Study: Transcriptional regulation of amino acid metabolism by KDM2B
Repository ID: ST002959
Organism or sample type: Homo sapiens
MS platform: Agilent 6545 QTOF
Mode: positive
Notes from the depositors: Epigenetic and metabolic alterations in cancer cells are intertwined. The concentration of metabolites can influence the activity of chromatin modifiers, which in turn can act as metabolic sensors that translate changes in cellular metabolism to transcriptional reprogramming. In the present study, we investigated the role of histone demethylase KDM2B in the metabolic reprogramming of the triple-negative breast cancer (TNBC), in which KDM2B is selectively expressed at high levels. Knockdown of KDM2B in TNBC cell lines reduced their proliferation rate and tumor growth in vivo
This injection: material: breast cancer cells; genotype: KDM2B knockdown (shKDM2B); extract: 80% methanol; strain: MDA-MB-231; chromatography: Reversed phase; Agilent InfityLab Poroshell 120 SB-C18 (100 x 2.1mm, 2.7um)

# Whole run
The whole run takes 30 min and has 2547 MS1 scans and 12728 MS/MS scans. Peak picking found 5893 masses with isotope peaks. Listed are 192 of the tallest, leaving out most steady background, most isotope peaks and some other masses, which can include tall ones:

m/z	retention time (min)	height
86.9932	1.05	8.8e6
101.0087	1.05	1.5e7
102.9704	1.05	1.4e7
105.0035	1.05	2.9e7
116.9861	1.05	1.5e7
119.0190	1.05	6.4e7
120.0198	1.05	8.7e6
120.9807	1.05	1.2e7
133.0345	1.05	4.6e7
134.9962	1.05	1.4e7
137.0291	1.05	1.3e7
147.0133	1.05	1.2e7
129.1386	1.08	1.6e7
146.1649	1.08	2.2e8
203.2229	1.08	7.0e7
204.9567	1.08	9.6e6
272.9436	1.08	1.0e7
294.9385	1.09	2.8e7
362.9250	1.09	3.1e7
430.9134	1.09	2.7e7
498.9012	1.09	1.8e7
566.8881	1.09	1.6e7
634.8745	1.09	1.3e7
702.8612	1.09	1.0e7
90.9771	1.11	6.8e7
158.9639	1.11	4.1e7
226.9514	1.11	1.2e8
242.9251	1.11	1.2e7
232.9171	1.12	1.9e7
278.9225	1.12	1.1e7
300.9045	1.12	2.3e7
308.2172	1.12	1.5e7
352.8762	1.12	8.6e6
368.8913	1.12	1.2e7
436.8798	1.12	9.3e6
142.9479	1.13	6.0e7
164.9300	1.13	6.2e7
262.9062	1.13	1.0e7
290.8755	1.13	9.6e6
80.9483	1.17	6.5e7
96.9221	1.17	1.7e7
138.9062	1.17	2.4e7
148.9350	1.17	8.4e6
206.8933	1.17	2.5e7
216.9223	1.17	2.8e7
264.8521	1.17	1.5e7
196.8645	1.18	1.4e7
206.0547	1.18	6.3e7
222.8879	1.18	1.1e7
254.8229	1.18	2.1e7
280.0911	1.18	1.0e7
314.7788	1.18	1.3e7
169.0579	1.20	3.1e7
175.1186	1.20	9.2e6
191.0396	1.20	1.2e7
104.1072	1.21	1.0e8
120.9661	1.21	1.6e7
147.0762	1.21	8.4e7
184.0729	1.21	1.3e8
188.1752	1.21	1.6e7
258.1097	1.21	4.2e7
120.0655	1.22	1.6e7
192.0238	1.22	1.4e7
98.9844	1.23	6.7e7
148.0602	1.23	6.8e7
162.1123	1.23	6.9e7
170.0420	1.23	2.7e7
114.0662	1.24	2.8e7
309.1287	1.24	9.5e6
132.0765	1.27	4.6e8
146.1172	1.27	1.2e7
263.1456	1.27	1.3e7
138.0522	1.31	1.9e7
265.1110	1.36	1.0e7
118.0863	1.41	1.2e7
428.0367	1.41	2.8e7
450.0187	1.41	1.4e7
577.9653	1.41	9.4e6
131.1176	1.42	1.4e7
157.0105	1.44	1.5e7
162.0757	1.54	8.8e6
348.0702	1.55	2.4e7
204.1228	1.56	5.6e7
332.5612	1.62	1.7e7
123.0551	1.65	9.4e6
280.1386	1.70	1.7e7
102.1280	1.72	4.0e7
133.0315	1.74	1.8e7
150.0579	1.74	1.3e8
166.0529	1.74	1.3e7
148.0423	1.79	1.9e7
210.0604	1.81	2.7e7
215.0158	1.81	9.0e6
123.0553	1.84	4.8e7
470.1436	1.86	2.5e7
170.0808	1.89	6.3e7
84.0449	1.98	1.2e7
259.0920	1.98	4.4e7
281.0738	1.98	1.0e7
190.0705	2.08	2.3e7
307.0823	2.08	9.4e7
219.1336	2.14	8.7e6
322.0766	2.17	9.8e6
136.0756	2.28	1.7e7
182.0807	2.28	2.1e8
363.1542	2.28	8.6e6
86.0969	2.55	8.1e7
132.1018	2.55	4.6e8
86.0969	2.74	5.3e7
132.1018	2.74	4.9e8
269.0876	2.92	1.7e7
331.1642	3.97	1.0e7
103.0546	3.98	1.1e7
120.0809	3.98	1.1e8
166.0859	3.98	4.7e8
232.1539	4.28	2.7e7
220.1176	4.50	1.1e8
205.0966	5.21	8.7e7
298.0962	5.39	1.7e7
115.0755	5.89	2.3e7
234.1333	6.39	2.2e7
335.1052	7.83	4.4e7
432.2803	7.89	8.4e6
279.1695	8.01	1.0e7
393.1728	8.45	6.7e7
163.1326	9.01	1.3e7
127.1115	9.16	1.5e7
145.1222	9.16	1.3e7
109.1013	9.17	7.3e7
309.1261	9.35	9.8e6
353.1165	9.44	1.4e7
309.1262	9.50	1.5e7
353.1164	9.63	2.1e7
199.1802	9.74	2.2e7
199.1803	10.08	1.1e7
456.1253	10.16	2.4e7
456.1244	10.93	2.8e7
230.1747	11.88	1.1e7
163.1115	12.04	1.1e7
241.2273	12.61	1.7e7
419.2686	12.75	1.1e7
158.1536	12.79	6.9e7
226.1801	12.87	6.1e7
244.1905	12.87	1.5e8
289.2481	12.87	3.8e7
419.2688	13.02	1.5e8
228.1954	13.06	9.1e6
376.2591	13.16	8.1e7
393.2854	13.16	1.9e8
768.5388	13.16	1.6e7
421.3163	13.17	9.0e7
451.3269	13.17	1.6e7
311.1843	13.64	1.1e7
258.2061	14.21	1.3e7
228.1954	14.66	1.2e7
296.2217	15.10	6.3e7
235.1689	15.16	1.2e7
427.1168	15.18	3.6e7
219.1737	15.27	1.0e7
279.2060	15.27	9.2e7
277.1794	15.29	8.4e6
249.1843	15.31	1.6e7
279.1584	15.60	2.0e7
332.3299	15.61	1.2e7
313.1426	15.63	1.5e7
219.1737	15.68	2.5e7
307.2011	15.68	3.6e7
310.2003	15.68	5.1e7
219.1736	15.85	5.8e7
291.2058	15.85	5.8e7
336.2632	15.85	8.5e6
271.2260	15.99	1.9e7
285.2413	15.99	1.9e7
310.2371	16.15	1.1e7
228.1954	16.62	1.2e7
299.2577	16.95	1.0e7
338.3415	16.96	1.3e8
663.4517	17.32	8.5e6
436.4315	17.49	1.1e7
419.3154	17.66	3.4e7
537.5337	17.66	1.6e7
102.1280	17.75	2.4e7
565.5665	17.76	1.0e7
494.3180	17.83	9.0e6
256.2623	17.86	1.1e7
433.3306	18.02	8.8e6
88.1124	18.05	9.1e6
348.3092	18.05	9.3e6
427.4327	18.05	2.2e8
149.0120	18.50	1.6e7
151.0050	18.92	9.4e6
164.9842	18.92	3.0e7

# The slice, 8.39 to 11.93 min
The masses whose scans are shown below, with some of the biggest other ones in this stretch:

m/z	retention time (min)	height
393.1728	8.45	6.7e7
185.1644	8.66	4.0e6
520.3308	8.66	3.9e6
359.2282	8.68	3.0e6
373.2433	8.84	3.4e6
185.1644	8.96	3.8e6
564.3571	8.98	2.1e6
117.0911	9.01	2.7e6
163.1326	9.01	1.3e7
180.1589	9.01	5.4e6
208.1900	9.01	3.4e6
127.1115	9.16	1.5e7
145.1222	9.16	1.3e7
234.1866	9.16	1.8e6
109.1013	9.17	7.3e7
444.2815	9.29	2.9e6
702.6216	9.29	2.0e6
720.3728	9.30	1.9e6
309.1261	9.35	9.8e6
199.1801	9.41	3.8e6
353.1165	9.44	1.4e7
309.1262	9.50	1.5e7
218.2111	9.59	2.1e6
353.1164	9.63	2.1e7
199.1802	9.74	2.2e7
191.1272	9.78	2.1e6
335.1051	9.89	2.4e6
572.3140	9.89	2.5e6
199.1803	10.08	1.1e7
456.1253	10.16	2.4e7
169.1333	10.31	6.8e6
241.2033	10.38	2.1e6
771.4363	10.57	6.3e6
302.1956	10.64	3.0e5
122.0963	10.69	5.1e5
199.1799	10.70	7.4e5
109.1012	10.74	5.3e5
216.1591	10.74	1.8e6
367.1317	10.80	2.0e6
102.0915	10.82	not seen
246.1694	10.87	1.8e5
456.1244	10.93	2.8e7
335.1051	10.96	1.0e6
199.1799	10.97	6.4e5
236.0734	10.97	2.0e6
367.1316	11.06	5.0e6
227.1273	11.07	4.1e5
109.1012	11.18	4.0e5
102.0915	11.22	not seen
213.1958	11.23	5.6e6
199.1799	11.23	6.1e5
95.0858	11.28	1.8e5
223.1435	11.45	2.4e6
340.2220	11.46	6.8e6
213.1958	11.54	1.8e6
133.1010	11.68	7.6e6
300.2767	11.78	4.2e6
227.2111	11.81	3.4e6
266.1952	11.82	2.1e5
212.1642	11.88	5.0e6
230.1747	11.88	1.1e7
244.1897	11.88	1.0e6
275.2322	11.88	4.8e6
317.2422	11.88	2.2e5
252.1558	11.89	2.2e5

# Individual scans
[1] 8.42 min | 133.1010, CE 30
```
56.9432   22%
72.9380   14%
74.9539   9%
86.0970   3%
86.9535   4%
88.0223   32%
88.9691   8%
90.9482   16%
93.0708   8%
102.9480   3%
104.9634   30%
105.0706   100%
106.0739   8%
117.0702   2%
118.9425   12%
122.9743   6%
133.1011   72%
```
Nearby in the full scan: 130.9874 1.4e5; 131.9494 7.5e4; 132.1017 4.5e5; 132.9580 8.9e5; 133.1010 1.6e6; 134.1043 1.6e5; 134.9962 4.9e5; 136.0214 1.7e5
The ion is C10H13+.

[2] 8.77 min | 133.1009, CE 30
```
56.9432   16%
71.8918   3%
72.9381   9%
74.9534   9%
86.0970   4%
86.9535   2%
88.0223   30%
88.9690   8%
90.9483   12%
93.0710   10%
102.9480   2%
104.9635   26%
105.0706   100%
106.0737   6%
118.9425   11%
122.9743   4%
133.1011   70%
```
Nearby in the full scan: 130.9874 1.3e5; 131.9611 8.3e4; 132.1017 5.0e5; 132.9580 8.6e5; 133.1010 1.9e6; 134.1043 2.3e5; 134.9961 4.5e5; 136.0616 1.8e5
The ion is C10H13+. (p = 0.99).
Peaks:
- 133.1011 precursor
- 105.0706 C8H9+ (loss of C2H4)
- 93.0710 C7H9+ (loss of C3H4)

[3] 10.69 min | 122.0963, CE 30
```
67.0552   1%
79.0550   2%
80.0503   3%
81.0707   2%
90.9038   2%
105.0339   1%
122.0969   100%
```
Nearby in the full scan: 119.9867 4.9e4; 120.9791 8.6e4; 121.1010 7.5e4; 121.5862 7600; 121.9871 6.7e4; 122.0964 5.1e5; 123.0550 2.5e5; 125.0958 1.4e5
The ion is C8H12N+. (p = 0.99).
Peaks:
- 122.0969 precursor
- 81.0707 C6H9+ (loss of C2H3N)
- 80.0503 C5H6N+ (loss of C3H6)
- 79.0550 C6H7+ (loss of C2H5N)
- 67.0552 C5H7+ (loss of C3H5N)

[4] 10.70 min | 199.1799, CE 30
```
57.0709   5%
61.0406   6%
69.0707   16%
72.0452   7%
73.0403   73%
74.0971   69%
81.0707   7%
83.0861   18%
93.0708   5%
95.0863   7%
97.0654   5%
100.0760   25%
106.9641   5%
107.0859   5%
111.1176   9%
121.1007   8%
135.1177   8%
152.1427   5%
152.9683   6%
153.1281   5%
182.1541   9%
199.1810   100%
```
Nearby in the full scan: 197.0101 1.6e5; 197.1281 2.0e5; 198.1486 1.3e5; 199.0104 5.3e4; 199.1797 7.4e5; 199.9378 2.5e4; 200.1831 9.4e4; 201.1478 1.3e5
C11H23N2O+; most likely C11H22N2O as [M+H]+. No structure assigned. (p = 0.91).
Candidates for C11H22N2O [M+H]+, with the chance of each:
- 3-cyclohexyl-1,1-diethylurea, CCN(CC)C(=O)NC1CCCCC1 (10%)
- something else (90%)
Peaks:
- 199.1810 precursor
- 182.1541 C11H20NO+ (loss of NH3)
- 153.1281 C10H17O+ (loss of CH6N2)
- 135.1177 C10H15+
- 121.1007 C9H13+
- 111.1176 C8H15+ (loss of C3H8N2O)
- 107.0859 C8H11+
- 100.0760 C5H10NO+ (loss of C6H13N)
- 97.0654 C6H9O+
- 95.0863 C7H11+
- 93.0708 C7H9+
- 83.0861 C6H11+
- 81.0707 C6H9+
- 74.0971 C4H12N+
- 73.0403 C2H5N2O+
- 72.0452 C3H6NO+
- 69.0707 C5H9+
- 57.0709 C4H9+

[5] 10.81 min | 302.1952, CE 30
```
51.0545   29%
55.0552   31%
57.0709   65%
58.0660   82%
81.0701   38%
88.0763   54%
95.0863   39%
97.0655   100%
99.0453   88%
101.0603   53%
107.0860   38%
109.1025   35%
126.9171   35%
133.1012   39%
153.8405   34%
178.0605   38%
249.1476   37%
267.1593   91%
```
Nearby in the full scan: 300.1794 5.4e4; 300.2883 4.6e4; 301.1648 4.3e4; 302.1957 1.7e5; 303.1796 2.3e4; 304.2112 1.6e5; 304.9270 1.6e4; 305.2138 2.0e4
The ion is C15H28NO5+. (p = 0.97).
Peaks:
- 267.1593 C15H23O4+ (loss of H2O + NH3)
- 133.1012 C10H13+
- 109.1025 C8H13+
- 107.0860 C8H11+
- 101.0603 C5H9O2+
- 99.0453 C5H7O2+
- 97.0655 C6H9O+
- 95.0863 C7H11+
- 88.0763 C4H10NO+
- 81.0701 C6H9+
- 58.0660 C3H8N+
- 57.0709 C4H9+
- 55.0552 C4H7+

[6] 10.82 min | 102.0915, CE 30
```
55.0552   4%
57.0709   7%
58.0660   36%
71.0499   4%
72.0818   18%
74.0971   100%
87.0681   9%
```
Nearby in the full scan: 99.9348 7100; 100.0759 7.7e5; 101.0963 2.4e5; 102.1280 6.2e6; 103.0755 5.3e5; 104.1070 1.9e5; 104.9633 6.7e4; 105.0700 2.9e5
The ion is C5H12NO+. (p = 0.94).
Peaks:
- 74.0971 C4H12N+ (loss of CO)
- 72.0818 C4H10N+ (loss of CH2O)
- 71.0499 C4H7O+ (loss of CH5N)
- 58.0660 C3H8N+ (loss of C2H4O)
- 57.0709 C4H9+ (loss of CH3NO)

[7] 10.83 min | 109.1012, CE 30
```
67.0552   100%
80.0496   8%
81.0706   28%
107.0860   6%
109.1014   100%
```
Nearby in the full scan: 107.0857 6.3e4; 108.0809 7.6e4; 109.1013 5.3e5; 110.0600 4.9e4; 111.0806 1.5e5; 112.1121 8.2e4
The ion is C8H13+. (p = 0.99).
Peaks:
- 109.1014 precursor
- 81.0706 C6H9+ (loss of C2H4)
- 67.0552 C5H7+ (loss of C3H6)

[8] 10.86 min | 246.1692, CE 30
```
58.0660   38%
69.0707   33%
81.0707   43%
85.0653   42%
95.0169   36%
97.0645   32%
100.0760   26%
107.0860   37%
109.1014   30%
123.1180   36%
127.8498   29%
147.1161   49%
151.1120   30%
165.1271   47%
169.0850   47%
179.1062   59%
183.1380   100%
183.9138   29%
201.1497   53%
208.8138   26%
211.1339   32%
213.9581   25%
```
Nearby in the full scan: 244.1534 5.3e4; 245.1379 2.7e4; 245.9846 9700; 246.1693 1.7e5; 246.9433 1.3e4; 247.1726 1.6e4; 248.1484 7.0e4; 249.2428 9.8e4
The ion is C12H24NO4+. (p = 0.95).
Peaks:
- 211.1339 C12H19O3+ (loss of H2O + NH3)
- 201.1497 C11H21O3+ (loss of CH3NO)
- 183.1380 C11H19O2+ (loss of CH5NO2)
- 165.1271 C11H17O+
- 151.1120 C10H15O+
- 123.1180 C9H15+
- 109.1014 C8H13+
- 107.0860 C8H11+
- 97.0645 C6H9O+
- 85.0653 C5H9O+
- 81.0707 C6H9+
- 69.0707 C5H9+

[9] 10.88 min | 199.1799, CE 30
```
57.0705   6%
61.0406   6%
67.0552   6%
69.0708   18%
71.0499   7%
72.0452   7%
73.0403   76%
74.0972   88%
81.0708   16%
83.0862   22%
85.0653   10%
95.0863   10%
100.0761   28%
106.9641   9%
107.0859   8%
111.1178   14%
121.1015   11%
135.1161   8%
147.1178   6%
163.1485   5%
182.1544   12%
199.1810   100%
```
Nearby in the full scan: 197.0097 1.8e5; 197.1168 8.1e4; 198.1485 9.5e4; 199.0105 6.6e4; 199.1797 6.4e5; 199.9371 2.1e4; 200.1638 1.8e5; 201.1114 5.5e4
C11H23N2O+; most likely C11H22N2O as [M+H]+. No structure assigned. (p = 0.90).
Candidates for C11H22N2O [M+H]+, with the chance of each:
- 3-cyclohexyl-1,1-diethylurea, CCN(CC)C(=O)NC1CCCCC1 (10%)
- something else (90%)
Peaks:
- 199.1810 precursor
- 182.1544 C11H20NO+ (loss of NH3)
- 121.1015 C9H13+
- 111.1178 C8H15+ (loss of C3H8N2O)
- 107.0859 C8H11+
- 100.0761 C5H10NO+ (loss of C6H13N)
- 95.0863 C7H11+
- 85.0653 C5H9O+
- 83.0862 C6H11+
- 81.0708 C6H9+
- 74.0972 C4H12N+
- 73.0403 C2H5N2O+
- 72.0452 C3H6NO+
- 71.0499 C4H7O+
- 69.0708 C5H9+
- 67.0552 C5H7+
- 57.0705 C4H9+

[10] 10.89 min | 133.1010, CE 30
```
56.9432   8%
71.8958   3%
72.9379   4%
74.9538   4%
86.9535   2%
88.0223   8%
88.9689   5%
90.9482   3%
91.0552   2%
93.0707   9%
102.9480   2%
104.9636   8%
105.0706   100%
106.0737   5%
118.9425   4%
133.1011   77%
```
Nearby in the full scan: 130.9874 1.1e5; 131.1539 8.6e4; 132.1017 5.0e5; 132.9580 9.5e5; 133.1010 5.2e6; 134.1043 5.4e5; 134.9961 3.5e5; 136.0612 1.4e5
The ion is C10H13+. (p = 0.99).
Peaks:
- 133.1011 precursor
- 105.0706 C8H9+ (loss of C2H4)
- 93.0707 C7H9+ (loss of C3H4)

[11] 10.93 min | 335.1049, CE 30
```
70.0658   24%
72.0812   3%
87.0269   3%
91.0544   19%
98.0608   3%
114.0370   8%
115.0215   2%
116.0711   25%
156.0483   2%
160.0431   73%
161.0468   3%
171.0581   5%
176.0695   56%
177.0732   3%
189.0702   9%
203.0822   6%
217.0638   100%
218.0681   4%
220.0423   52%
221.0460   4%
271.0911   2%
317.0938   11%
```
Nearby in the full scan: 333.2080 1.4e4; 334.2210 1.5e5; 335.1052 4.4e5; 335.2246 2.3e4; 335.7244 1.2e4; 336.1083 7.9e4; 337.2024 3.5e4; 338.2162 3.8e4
Level 2: Penicillin G | C16H18N2O4S | [M+H]+ | CC1(C)SC2C(NC(=O)Cc3ccccc3)C(=O)N2C1C(=O)O. Class: Organic acids and derivatives > Carboxylic acids and derivatives.
Peaks:
- 271.0911 C15H15N2OS+ (loss of CH2O2 + H2O)
- 203.0822 C11H11N2O2+
- 160.0431 C6H10NO2S+
- 156.0483 C7H10NOS+
- 116.0711 C5H10NO2+
- 115.0215 C5H7OS+
- 114.0370 C5H8NS+
- 98.0608 C5H8NO+
- 91.0544 C7H7+ benzyl/tropylium
- 87.0269 C4H7S+
- 72.0812 C4H10N+ valine immonium
- 70.0658 C4H8N+

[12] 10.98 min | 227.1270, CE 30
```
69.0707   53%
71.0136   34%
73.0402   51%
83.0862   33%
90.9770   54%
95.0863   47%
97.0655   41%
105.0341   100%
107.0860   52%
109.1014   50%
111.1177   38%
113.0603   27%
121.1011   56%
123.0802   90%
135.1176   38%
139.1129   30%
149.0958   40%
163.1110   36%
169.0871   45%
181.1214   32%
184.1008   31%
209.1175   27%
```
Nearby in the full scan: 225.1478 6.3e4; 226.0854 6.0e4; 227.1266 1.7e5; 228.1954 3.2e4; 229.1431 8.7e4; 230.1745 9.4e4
C12H19O4+; most likely C12H18O4 as [M+H]+. No structure assigned. (p = 0.96).
Peaks:
- 209.1175 C12H17O3+ (loss of H2O)
- 169.0871 C9H13O3+ (loss of C3H6O)
- 149.0958 C10H13O+ (loss of C2H6O3)
- 139.1129 C9H15O+ (loss of C3H4O3)
- 135.1176 C10H15+ (loss of C2H4O4)
- 123.0802 C8H11O+
- 121.1011 C9H13+
- 113.0603 C6H9O2+
- 111.1177 C8H15+
- 109.1014 C8H13+
- 107.0860 C8H11+
- 105.0341 C7H5O+
- 97.0655 C6H9O+
- 95.0863 C7H11+
- 83.0862 C6H11+
- 71.0136 C3H3O2+
- 69.0707 C5H9+

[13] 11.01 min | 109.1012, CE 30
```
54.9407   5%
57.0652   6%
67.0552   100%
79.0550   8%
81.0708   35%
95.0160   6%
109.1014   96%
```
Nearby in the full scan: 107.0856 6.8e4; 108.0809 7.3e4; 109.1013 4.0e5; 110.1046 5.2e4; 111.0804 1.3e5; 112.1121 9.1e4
The ion is C8H13+. (p = 1.00).
Peaks:
- 109.1014 precursor
- 81.0708 C6H9+ (loss of C2H4)
- 79.0550 C6H7+ (loss of C2H6)
- 67.0552 C5H7+ (loss of C3H6)

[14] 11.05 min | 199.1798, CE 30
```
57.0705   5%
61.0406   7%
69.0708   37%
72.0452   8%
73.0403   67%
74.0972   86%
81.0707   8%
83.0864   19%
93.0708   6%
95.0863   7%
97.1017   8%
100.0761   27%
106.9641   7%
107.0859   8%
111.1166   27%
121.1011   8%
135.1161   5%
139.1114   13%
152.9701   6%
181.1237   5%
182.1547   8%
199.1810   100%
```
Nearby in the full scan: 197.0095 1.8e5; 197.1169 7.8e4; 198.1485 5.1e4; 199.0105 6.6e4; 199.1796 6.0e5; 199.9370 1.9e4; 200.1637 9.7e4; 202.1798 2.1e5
C11H23N2O+; most likely C11H22N2O as [M+H]+. No structure assigned. (p = 0.91).
Candidates for C11H22N2O [M+H]+, with the chance of each:
- 3-cyclohexyl-1,1-diethylurea, CCN(CC)C(=O)NC1CCCCC1 (10%)
- something else (90%)
Peaks:
- 199.1810 precursor
- 182.1547 C11H20NO+ (loss of NH3)
- 139.1114 C9H15O+ (loss of C2H8N2)
- 121.1011 C9H13+
- 111.1166 C8H15+ (loss of C3H8N2O)
- 107.0859 C8H11+
- 100.0761 C5H10NO+ (loss of C6H13N)
- 97.1017 C7H13+
- 95.0863 C7H11+
- 93.0708 C7H9+
- 83.0864 C6H11+
- 81.0707 C6H9+
- 74.0972 C4H12N+
- 73.0403 C2H5N2O+
- 72.0452 C3H6NO+
- 69.0708 C5H9+
- 57.0705 C4H9+

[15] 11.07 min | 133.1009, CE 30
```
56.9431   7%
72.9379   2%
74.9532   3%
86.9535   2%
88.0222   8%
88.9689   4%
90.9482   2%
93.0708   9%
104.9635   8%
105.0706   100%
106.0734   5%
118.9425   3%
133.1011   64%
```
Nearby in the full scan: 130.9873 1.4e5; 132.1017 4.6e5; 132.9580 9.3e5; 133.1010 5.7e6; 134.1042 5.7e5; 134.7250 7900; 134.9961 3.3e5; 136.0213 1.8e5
The ion is C10H13+. (p = 0.99).
Peaks:
- 133.1011 precursor
- 105.0706 C8H9+ (loss of C2H4)
- 93.0708 C7H9+ (loss of C3H4)

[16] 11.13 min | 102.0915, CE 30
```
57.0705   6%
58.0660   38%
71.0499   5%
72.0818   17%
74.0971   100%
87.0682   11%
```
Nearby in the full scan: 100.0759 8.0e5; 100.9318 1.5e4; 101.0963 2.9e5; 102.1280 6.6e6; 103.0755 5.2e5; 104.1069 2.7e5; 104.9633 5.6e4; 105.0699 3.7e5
The ion is C5H12NO+. (p = 0.94).
Peaks:
- 74.0971 C4H12N+ (loss of CO)
- 72.0818 C4H10N+ (loss of CH2O)
- 71.0499 C4H7O+ (loss of CH5N)
- 58.0660 C3H8N+ (loss of C2H4O)
- 57.0705 C4H9+ (loss of CH3NO)

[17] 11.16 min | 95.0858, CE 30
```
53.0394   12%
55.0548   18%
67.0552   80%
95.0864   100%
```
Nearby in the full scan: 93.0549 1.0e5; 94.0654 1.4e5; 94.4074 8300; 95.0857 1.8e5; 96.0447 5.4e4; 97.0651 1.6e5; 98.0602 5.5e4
The ion is C7H11+. (p = 1.00).
Peaks:
- 95.0864 precursor
- 67.0552 C5H7+ (loss of C2H4)
- 55.0548 C4H7+ (loss of C3H4)
- 53.0394 C4H5+ (loss of C3H6)

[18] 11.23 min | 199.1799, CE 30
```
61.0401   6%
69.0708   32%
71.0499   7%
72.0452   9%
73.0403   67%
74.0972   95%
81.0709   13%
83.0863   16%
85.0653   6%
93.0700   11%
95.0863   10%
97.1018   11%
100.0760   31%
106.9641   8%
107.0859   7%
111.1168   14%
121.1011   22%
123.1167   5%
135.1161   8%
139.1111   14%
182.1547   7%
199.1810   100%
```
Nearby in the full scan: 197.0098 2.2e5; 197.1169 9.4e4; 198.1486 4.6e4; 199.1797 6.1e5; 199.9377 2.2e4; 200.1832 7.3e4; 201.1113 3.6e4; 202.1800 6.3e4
C11H23N2O+; most likely C11H22N2O as [M+H]+. No structure assigned. (p = 0.90).
Candidates for C11H22N2O [M+H]+, with the chance of each:
- 3-cyclohexyl-1,1-diethylurea, CCN(CC)C(=O)NC1CCCCC1 (10%)
- something else (90%)
Peaks:
- 199.1810 precursor
- 182.1547 C11H20NO+ (loss of NH3)
- 123.1167 C9H15+ (loss of C2H8N2O)
- 121.1011 C9H13+
- 111.1168 C8H15+ (loss of C3H8N2O)
- 107.0859 C8H11+
- 100.0760 C5H10NO+ (loss of C6H13N)
- 97.1018 C7H13+
- 95.0863 C7H11+
- 93.0700 C7H9+
- 85.0653 C5H9O+
- 83.0863 C6H11+
- 81.0709 C6H9+
- 74.0972 C4H12N+
- 73.0403 C2H5N2O+
- 72.0452 C3H6NO+
- 71.0499 C4H7O+
- 69.0708 C5H9+

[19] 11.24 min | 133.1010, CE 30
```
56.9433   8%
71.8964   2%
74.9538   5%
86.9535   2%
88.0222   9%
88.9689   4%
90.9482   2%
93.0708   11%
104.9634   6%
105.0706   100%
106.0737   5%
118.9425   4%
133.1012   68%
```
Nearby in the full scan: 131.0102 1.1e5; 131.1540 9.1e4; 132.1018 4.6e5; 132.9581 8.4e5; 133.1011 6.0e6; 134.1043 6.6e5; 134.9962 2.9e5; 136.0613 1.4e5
The ion is C10H13+. (p = 0.99).
Peaks:
- 133.1012 precursor
- 105.0706 C8H9+ (loss of C2H4)
- 93.0708 C7H9+ (loss of C3H4)

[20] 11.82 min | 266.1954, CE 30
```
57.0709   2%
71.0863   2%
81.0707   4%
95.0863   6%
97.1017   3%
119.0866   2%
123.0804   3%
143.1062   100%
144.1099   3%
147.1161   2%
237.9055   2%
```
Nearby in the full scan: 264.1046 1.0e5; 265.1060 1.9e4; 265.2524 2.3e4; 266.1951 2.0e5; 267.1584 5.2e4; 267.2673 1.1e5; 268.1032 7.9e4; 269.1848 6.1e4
The ion is C12H28NO5+. This ion alone may not settle the call. (p = 0.97).
Peaks:
- 143.1062 C8H15O2+
- 95.0863 C7H11+
- 81.0707 C6H9+

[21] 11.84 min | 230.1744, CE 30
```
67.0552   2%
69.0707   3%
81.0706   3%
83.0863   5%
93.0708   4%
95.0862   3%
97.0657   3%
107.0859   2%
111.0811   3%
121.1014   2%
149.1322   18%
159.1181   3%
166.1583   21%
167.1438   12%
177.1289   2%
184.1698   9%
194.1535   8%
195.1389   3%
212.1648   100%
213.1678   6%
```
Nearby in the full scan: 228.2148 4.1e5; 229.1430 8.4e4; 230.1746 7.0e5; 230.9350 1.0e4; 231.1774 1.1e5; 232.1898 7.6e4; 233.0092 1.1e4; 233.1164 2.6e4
C12H24NO3+; most likely C12H23NO3 as [M+H]+. No structure assigned. (p = 0.98).
Candidates for C12H23NO3 [M+H]+, with the chance of each:
- 12-amino-12-oxododecanoic acid, NC(=O)CCCCCCCCCCC(=O)O (in silico) (21%)
- something else (79%)
Peaks:
- 212.1648 C12H22NO2+ (loss of H2O)
- 184.1698 C11H22NO+ (loss of CH2O2)
- 167.1438 C11H19O+ (loss of CH5NO2)
- 149.1322 C11H17+
- 83.0863 C6H11+

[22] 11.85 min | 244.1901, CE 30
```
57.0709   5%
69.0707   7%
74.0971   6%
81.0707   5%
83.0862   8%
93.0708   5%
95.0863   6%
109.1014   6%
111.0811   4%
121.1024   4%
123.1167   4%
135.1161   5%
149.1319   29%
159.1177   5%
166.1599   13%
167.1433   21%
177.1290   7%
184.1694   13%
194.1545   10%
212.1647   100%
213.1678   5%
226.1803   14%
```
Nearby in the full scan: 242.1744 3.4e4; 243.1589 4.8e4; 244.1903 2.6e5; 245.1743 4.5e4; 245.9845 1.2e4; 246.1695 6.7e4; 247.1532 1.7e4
C13H26NO3+; most likely C13H25NO3 as [M+H]+. No structure assigned. (p = 0.97). Class: Fatty Acyls.
Peaks:
- 226.1803 C13H24NO2+ (loss of H2O)
- 212.1647 C12H22NO2+ (loss of CH4O)
- 194.1545 C12H20NO+
- 184.1694 C11H22NO+ (loss of C2H4O2)
- 177.1290 C12H17O+
- 167.1433 C11H19O+ (loss of C2H7NO2)
- 166.1599 C11H20N+ (loss of C2H6O3)
- 159.1177 C12H15+
- 123.1167 C9H15+
- 111.0811 C7H11O+
- 109.1014 C8H13+
- 95.0863 C7H11+
- 93.0708 C7H9+
- 83.0862 C6H11+
- 81.0707 C6H9+
- 74.0971 C4H12N+
- 69.0707 C5H9+
- 57.0709 C4H9+

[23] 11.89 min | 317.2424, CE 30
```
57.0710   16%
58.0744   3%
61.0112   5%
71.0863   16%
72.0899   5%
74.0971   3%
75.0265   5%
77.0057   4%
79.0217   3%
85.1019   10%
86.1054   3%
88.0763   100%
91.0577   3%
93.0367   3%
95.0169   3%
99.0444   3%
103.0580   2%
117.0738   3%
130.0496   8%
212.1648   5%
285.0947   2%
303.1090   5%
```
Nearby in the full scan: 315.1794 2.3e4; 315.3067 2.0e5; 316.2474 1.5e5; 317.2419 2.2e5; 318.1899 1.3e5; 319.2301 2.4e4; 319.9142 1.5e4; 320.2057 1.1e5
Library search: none. Tentative formulas, best first: C16H33N2O4+ 0.32. By mass alone: 88.0763 C4H10NO+, 85.1019 C6H13+.

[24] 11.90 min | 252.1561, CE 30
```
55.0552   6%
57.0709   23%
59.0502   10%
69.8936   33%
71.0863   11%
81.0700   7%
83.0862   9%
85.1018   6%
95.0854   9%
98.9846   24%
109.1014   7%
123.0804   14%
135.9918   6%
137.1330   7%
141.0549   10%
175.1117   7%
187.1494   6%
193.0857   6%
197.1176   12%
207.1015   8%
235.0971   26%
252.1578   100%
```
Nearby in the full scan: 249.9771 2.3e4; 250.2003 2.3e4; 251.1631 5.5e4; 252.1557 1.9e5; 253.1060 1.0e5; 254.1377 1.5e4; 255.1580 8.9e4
Appears at about the same time as scan 21, and the two masses fit one molecule, C12H23NO3, as [M+H]+ there and [M+Na]+ here. The ion is then C12H23NNaO3+.
Peaks:
- 252.1578 precursor
- 197.1176 C11H17O3+
- 175.1117 C12H15O+
- 141.0549 C7H9O3+
- 137.1330 C10H17+
- 123.0804 C8H11O+
- 109.1014 C8H13+
- 95.0854 C7H11+
- 85.1018 C6H13+
- 83.0862 C6H11+
- 81.0700 C6H9+
- 71.0863 C5H11+
- 59.0502 C3H7O+
- 57.0709 C4H9+
- 55.0552 C4H7+

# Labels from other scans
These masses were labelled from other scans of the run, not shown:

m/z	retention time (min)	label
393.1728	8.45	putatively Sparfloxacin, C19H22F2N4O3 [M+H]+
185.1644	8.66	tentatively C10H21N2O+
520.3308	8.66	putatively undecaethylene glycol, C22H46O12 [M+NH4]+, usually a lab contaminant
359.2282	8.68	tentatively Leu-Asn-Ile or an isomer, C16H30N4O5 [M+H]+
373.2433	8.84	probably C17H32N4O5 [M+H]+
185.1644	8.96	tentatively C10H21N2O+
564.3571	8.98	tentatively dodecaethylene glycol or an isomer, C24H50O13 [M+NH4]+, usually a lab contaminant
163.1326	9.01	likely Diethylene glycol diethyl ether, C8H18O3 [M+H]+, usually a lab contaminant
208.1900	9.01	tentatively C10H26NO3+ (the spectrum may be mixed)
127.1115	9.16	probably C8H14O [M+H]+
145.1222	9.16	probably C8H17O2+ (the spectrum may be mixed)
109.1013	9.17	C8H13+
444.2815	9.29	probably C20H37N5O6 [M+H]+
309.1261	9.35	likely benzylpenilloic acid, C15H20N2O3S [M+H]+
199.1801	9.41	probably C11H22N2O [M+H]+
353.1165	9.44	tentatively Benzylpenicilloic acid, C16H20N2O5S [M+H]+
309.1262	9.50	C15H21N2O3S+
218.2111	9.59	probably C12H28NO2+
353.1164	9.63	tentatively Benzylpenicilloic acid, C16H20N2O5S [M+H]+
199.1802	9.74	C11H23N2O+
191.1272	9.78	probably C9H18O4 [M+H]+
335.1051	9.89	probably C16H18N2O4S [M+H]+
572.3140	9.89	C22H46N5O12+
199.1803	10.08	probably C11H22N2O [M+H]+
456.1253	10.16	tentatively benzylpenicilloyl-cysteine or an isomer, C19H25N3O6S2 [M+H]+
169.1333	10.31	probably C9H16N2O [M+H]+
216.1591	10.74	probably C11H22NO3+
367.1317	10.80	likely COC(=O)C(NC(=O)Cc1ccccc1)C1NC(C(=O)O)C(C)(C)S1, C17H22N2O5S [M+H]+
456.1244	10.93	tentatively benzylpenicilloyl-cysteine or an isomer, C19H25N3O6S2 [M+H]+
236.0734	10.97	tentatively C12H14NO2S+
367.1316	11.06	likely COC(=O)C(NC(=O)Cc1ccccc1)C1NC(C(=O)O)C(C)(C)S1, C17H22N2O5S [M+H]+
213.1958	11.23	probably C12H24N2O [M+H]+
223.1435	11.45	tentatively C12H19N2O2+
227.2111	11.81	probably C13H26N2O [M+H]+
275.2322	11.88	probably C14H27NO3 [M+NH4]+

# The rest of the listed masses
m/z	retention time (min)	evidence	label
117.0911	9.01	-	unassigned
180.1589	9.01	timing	probably [M+NH4]+ of the molecule that gives 163.1326 (likely Diethylene glycol diethyl ether), usually a lab contaminant
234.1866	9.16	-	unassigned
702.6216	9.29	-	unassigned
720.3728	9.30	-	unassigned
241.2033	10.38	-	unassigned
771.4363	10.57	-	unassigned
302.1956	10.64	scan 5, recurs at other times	C15H28NO5+ (perhaps background, or a peak's tail)
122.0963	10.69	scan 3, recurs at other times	C8H12N+ (perhaps background, or a peak's tail)
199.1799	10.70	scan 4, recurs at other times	probably C11H22N2O [M+H]+ (perhaps background, or a peak's tail)
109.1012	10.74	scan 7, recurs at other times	C8H13+ (perhaps background, or a peak's tail)
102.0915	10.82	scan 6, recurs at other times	C5H12NO+ (not in the survey scan, so doubtful) (perhaps background, or a peak's tail)
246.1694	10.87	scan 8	C12H24NO4+
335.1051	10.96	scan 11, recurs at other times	putatively Penicillin G, C16H18N2O4S [M+H]+ (perhaps background, or a peak's tail)
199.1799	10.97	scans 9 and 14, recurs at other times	probably C11H22N2O [M+H]+ (perhaps background, or a peak's tail)
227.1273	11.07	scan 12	probably C12H18O4 [M+H]+
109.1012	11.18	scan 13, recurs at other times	C8H13+ (perhaps background, or a peak's tail)
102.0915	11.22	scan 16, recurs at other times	C5H12NO+ (not in the survey scan, so doubtful) (perhaps background, or a peak's tail)
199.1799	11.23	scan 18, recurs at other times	probably C11H22N2O [M+H]+ (perhaps background, or a peak's tail)
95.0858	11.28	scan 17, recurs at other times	C7H11+ (perhaps background, or a peak's tail)
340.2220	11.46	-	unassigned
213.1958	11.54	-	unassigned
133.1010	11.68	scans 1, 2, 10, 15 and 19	probably C10H13+
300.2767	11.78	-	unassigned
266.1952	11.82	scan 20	probably C12H28NO5+
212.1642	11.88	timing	probably [M+H-H2O]+ of the molecule that gives 230.1747 (C12H23NO3)
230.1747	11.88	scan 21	probably C12H23NO3 [M+H]+
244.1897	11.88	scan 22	probably C13H25NO3 [M+H]+
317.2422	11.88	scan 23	unassigned
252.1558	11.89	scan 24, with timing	probably [M+Na]+ of the molecule that gives 230.1747 (C12H23NO3)

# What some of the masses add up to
- At 9.01 min, 2 masses probably come from one molecule, likely Diethylene glycol diethyl ether (C8H18O3), usually a lab contaminant: 163.1326 [M+H]+ and 180.1589 [M+NH4]+.
- At 11.88 min, 3 masses probably come from one molecule, C12H23NO3: 230.1747 [M+H]+, 252.1558 [M+Na]+ and 212.1642 [M+H-H2O]+.